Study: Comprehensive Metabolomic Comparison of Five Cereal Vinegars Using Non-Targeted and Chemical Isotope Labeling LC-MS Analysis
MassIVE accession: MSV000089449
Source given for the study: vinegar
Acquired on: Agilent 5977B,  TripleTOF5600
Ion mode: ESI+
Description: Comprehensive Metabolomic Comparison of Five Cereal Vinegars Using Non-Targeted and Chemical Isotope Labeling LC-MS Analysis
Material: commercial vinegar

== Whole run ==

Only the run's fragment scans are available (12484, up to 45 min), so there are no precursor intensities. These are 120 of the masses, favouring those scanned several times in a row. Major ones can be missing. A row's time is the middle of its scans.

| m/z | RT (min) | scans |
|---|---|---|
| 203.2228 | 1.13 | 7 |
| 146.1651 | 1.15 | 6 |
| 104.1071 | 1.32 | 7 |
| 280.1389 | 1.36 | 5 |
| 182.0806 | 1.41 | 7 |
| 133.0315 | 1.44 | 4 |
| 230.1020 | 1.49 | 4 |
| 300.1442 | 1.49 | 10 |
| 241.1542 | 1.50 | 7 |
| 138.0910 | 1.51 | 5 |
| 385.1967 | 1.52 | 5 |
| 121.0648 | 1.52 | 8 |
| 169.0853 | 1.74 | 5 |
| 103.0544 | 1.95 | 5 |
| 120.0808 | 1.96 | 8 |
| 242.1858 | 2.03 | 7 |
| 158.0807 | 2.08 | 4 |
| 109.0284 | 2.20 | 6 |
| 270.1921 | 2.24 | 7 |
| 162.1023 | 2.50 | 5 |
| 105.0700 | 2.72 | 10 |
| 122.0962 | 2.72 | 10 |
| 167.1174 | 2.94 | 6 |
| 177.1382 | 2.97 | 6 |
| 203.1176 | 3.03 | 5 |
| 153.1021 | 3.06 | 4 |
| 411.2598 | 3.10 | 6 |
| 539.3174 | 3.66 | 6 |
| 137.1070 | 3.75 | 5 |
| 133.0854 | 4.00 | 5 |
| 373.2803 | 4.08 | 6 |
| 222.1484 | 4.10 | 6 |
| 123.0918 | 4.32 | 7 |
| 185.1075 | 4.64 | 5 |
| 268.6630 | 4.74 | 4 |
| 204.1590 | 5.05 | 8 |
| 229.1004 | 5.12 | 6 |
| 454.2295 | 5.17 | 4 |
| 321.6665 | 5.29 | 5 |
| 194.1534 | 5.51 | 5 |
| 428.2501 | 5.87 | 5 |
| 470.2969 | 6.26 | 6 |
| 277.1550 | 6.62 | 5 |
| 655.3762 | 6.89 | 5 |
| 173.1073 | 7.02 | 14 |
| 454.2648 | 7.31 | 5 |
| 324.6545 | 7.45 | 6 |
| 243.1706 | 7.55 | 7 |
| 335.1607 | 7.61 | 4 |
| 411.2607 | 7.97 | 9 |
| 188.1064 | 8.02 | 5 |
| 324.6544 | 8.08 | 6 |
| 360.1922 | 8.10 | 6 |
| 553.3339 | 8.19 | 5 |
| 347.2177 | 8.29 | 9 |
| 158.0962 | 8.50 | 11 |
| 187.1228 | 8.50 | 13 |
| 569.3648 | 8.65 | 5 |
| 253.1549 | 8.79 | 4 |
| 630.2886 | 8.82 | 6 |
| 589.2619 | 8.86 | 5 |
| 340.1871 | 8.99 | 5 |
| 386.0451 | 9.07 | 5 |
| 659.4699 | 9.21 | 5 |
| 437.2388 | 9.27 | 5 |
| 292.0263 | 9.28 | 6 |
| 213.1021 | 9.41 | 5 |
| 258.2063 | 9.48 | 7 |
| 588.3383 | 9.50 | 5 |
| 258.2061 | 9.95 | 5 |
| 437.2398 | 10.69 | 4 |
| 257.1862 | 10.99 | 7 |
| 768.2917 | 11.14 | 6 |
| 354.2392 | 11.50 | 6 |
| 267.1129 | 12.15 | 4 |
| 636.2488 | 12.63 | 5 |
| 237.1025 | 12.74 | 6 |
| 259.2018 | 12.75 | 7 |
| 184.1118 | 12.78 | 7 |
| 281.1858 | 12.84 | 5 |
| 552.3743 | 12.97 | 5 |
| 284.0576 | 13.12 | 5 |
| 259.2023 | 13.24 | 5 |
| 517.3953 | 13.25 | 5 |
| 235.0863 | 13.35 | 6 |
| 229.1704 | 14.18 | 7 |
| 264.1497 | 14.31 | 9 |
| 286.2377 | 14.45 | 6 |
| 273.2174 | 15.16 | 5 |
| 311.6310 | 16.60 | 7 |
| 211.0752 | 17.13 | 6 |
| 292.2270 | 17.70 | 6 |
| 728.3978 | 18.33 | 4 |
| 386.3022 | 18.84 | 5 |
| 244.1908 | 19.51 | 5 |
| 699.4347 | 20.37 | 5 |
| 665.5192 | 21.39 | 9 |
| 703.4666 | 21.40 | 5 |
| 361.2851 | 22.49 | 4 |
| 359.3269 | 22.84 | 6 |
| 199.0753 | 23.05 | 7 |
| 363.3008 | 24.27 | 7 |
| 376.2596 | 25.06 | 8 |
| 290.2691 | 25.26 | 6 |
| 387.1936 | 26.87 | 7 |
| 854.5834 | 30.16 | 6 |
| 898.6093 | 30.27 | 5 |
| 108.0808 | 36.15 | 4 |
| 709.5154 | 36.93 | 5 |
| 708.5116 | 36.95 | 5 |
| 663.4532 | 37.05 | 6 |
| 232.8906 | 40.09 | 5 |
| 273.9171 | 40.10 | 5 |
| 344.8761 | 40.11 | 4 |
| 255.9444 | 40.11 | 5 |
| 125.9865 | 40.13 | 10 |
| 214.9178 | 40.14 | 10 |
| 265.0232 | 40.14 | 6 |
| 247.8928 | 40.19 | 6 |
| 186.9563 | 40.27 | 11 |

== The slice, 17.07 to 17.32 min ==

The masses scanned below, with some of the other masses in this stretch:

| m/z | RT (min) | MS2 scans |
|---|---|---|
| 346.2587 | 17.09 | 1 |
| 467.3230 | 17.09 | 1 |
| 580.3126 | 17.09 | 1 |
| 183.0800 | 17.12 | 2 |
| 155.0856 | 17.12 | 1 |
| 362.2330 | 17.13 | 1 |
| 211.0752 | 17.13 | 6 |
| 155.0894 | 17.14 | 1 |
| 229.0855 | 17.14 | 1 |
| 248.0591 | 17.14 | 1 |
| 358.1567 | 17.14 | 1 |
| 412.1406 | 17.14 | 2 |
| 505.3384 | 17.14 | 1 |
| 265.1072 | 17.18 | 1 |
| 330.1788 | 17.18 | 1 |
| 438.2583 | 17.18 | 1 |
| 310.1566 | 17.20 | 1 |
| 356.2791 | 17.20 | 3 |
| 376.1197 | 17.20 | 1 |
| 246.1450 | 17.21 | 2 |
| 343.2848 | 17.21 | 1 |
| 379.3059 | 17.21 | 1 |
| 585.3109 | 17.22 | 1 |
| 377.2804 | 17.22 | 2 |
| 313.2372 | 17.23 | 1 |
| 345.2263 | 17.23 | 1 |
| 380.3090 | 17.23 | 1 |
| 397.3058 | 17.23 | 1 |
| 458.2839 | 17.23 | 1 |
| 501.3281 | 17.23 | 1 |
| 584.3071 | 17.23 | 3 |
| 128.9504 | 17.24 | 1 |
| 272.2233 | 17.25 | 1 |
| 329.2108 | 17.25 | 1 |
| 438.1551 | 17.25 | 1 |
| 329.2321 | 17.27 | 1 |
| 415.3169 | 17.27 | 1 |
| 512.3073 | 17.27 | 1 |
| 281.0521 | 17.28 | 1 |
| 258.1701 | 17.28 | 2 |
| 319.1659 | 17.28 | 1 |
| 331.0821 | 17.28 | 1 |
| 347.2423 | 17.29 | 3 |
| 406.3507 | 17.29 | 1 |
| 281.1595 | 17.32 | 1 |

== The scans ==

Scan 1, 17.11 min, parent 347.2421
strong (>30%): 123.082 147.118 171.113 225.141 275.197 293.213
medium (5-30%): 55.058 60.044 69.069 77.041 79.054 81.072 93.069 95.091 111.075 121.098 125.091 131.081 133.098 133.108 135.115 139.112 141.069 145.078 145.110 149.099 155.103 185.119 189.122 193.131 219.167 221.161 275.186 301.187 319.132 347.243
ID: Best ion formula, uncertain: C18H35O6+. Much of the strong signal is not assigned to this ion.

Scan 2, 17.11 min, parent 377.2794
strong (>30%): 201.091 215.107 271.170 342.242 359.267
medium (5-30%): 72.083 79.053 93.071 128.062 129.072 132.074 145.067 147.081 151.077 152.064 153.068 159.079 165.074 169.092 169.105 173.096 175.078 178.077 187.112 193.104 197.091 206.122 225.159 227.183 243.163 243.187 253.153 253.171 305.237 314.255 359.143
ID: Best ion formula, uncertain: C22H37N2O3+.
Assigned peaks: 93.071 C7H9+ | 128.062 C10H8+• | 147.081 C10H11O+ | 151.077 C9H11O2+ | 159.079 C11H11O+ | 173.096 C12H13O+ | 187.112 C13H15O+ | 201.091 C13H13O2+ | 225.159 C12H21N2O2+ | 243.163 C16H21NO+• | 243.187 C16H23N2+ | 342.242 C22H32NO2+ (loss of H2O + NH3) | 359.267 C22H35N2O2+ (loss of H2O)

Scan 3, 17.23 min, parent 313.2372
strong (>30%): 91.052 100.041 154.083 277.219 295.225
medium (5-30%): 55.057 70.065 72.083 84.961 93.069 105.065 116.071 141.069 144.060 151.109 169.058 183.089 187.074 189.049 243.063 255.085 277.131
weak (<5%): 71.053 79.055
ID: Best ion formula, uncertain: C18H33O4+. The call may need more than this one scan. Much of the strong signal is not assigned to this ion.

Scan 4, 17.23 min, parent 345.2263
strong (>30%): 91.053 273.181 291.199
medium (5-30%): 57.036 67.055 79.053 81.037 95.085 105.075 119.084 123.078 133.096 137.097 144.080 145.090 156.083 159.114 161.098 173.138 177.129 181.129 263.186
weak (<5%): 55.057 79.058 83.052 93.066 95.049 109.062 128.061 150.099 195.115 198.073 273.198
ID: Likely formula C18H32O6 ([M+H]+, ion C18H33O6+).

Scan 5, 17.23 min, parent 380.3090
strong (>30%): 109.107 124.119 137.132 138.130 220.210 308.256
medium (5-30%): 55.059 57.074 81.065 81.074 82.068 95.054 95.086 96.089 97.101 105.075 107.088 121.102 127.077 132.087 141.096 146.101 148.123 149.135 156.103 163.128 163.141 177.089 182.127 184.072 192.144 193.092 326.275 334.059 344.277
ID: By mass alone: 156.103 C8H14NO2+, 137.132 C10H17+, 121.102 C9H13+, 97.101 C7H13+, 95.086 C7H11+. No formula scored well. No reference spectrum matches.

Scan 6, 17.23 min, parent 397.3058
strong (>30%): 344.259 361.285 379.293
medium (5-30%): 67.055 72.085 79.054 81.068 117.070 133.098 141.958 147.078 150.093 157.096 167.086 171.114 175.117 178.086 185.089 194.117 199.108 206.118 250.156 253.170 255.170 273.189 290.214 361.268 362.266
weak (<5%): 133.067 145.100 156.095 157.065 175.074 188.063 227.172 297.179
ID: Likely formula C22H40N2O4 ([M+H]+, ion C22H41N2O4+).
Assigned peaks: 67.055 C5H7+ | 79.054 C6H7+ | 117.070 C9H9+ | 133.098 C5H13N2O2+ | 145.100 C11H13+ | 157.065 C11H9O+ | 167.086 C13H11+ | 175.074 C11H11O2+ | 178.086 C10H12NO2+ | 194.117 C11H16NO2+ | 199.108 C9H15N2O3+ | 206.118 C12H16NO2+ | 255.170 C13H23N2O3+ | 344.259 C22H34NO2+ (loss of 2 H2O + NH3) | 361.285 C22H37N2O2+ (loss of 2 H2O) | 362.266 C22H36NO3+ (loss of H2O + NH3) | 379.293 C22H39N2O3+ (loss of H2O)
Ranked candidates for C22H40N2O4 [M+H]+: CCCCCC(O)C=CC1C(O)CC(=O)C1CCCCC(=O)NCCCCN (in silico): 0.17 | CCC(O)C=CC1C(O)CC(=O)C1CCCCCCCC(=O)NCCCCN (in silico): 0.04 | none of these: 0.79

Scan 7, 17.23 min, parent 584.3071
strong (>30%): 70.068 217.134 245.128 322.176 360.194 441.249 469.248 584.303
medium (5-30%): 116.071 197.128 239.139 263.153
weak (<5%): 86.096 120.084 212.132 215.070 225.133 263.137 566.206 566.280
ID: Likely formula C30H41N5O7 ([M+H]+, ion C30H42N5O7+). Likely class: Polypeptides.
Assigned peaks: 116.071 C5H10NO2+ | 197.128 C10H17N2O2+ | 217.134 C13H17N2O+ | 239.139 C12H19N2O3+ | 245.128 C14H17N2O2+ | 263.153 C18H19N2+ | 322.176 C16H24N3O4+ | 441.249 C24H33N4O4+ | 584.303 C30H42N5O7+ precursor

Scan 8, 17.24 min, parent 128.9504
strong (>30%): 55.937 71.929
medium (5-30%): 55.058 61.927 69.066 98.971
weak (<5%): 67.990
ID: Likely inorganic or metal-containing ion.

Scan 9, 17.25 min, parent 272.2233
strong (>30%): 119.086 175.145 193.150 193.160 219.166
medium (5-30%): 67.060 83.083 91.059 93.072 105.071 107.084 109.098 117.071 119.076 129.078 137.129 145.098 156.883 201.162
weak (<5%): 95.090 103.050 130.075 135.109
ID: No formula scored well. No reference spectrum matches.

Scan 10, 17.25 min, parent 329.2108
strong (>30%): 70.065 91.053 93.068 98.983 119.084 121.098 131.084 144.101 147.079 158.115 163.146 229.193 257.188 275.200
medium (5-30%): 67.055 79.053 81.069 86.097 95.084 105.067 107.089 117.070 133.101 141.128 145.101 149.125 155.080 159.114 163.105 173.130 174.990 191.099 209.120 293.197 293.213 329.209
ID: By mass alone: 141.128 C9H17O+, 133.101 C10H13+, 117.070 C9H9+, 86.097 C5H12N+, 81.069 C6H9+, 70.065 C4H8N+, 67.055 C5H7+. Possible markers: 86.097 (leucine or isoleucine immonium), 70.065 (proline immonium). No formula scored well. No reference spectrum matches.

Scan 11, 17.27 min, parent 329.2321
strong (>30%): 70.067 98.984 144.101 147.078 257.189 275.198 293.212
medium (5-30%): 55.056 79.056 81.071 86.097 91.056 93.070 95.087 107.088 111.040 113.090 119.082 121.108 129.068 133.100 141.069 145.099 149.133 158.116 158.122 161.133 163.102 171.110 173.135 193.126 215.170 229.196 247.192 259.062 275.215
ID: Neutral losses: 2 H2O to 293.212. By mass alone: 161.133 C12H17+, 149.133 C11H17+, 95.087 C7H11+, 93.070 C7H9+, 86.097 C5H12N+, 81.071 C6H9+. Possible markers: 86.097 (leucine or isoleucine immonium). No formula scored well. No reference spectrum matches.

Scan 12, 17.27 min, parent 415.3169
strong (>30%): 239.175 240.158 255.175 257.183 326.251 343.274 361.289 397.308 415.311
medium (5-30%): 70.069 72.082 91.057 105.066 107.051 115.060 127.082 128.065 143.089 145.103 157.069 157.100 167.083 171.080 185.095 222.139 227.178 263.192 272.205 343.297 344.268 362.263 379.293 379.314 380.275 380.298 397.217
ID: Neutral losses: H2O to 397.308. No formula scored well. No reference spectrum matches.

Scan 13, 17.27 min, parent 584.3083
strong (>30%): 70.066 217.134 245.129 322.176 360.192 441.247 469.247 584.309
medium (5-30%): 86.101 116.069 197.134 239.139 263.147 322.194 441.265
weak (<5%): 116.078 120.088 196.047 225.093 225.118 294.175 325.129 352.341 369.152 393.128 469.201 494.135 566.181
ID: Likely formula C30H41N5O7 ([M+H]+, ion C30H42N5O7+). Likely class: Polypeptides.
Assigned peaks: 70.066 C4H8N+ | 197.134 C15H17+ | 217.134 C13H17N2O+ | 239.139 C12H19N2O3+ | 245.129 C14H17N2O2+ | 322.176 C16H24N3O4+ | 360.192 C19H26N3O4+ | 469.247 C25H33N4O5+ | 584.309 C30H42N5O7+ precursor

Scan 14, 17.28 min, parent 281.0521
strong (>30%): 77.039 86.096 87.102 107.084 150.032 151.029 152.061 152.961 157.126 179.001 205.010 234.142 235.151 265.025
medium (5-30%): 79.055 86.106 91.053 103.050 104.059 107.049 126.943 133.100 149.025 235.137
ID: By mass alone: 103.050 C3H7N2O2+, 86.096 C5H12N+, 79.055 C6H7+, 77.039 C6H5+. Possible markers: 86.096 (leucine or isoleucine immonium). No formula scored well. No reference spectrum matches.

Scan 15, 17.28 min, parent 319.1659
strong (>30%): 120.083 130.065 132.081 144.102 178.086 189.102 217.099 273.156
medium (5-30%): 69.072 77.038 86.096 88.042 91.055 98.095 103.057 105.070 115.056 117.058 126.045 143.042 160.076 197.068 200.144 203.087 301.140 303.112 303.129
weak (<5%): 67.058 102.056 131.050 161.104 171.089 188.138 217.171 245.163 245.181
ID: Likely formula C17H22N2O4 ([M+H]+, ion C17H23N2O4+). Likely class: Carboxylic acids and derivatives.
Assigned peaks: 77.038 C6H5+ | 86.096 C5H12N+ | 91.055 C7H7+ | 105.070 C8H9+ | 117.058 C8H7N+• | 130.065 C9H8N+ | 132.081 C9H10N+ | 144.102 C7H14NO2+ | 160.076 C10H10NO+ | 178.086 C10H12NO2+ | 189.102 C11H13N2O+ | 200.144 C14H18N+ | 217.099 C12H13N2O2+ | 217.171 C14H21N2+

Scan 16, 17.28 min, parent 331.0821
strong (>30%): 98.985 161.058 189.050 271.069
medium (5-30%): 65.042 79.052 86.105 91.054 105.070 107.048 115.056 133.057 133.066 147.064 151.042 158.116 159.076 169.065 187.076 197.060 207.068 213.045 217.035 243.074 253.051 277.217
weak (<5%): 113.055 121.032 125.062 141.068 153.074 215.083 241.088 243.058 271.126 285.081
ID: By mass alone: 105.070 C8H9+, 91.054 C7H7+. No formula scored well. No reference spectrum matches.

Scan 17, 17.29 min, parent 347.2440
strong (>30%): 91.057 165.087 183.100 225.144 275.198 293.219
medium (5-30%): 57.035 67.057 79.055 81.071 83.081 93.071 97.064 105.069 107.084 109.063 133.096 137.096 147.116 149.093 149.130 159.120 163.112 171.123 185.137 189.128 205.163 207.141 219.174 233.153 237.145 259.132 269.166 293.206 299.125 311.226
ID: By mass alone: 147.116 C11H15+, 133.096 C5H13N2O2+, 93.071 C7H9+, 79.055 C6H7+. No formula scored well. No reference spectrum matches.

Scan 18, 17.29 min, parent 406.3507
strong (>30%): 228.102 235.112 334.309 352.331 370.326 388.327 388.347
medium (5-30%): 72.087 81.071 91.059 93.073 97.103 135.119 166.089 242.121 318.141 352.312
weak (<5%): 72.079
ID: Best ion formula, uncertain: C22H48NO5+. This scan alone may not settle the call.

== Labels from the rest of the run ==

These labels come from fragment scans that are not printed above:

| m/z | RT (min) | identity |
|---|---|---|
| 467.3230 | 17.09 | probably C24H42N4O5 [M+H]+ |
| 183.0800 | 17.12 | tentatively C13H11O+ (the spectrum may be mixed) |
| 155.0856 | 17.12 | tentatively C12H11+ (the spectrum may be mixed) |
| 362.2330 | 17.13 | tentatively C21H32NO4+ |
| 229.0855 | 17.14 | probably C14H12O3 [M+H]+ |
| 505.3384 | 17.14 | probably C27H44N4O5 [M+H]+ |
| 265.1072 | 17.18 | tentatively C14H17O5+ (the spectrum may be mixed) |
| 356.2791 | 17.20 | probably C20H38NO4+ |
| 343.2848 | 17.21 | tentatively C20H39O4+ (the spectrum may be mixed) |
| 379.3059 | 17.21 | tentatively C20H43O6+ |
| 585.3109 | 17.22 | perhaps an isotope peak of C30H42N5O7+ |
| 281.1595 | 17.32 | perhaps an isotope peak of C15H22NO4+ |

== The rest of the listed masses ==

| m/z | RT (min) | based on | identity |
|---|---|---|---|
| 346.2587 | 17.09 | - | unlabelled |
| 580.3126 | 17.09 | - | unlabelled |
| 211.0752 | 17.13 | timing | probably [M+H-H2O]+ of the molecule that gives 229.0855 (C14H12O3) |
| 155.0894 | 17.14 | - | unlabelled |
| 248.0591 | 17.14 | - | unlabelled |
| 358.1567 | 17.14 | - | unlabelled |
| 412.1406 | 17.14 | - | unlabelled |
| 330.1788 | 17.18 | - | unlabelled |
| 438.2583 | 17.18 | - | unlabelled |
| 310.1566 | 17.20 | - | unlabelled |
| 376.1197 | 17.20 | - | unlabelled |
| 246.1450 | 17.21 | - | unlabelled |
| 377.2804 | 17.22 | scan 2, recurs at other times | tentatively C22H37N2O3+ (perhaps background, or a peak's tail) |
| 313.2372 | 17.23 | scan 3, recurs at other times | tentatively C18H33O4+ (the spectrum may be mixed) (perhaps background, or a peak's tail) |
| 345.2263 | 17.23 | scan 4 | probably C18H32O6 [M+H]+ |
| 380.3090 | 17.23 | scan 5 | unlabelled |
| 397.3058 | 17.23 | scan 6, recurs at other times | probably C22H40N2O4 [M+H]+ (perhaps background, or a peak's tail) |
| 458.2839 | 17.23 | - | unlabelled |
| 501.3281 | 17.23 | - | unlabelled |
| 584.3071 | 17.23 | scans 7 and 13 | probably C30H41N5O7 [M+H]+ |
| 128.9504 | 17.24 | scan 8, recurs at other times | probably an inorganic or metal-containing ion (perhaps background, or a peak's tail) |
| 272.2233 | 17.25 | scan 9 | unlabelled |
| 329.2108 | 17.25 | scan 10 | unlabelled |
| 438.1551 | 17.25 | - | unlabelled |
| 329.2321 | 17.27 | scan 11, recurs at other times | unlabelled (perhaps background, or a peak's tail) |
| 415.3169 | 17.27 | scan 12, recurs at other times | unlabelled (perhaps background, or a peak's tail) |
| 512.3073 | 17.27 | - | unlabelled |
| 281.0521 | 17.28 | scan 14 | unlabelled |
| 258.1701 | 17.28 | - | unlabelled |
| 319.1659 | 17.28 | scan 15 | probably C17H22N2O4 [M+H]+ |
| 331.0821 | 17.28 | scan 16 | unlabelled |
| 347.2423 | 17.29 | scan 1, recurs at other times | tentatively C18H35O6+ (the spectrum may be mixed) (perhaps background, or a peak's tail) |
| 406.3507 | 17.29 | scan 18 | tentatively C22H48NO5+ |

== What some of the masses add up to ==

- At 17.14 min, 2 masses probably come from one molecule, C14H12O3: 229.0855 [M+H]+ and 211.0752 [M+H-H2O]+.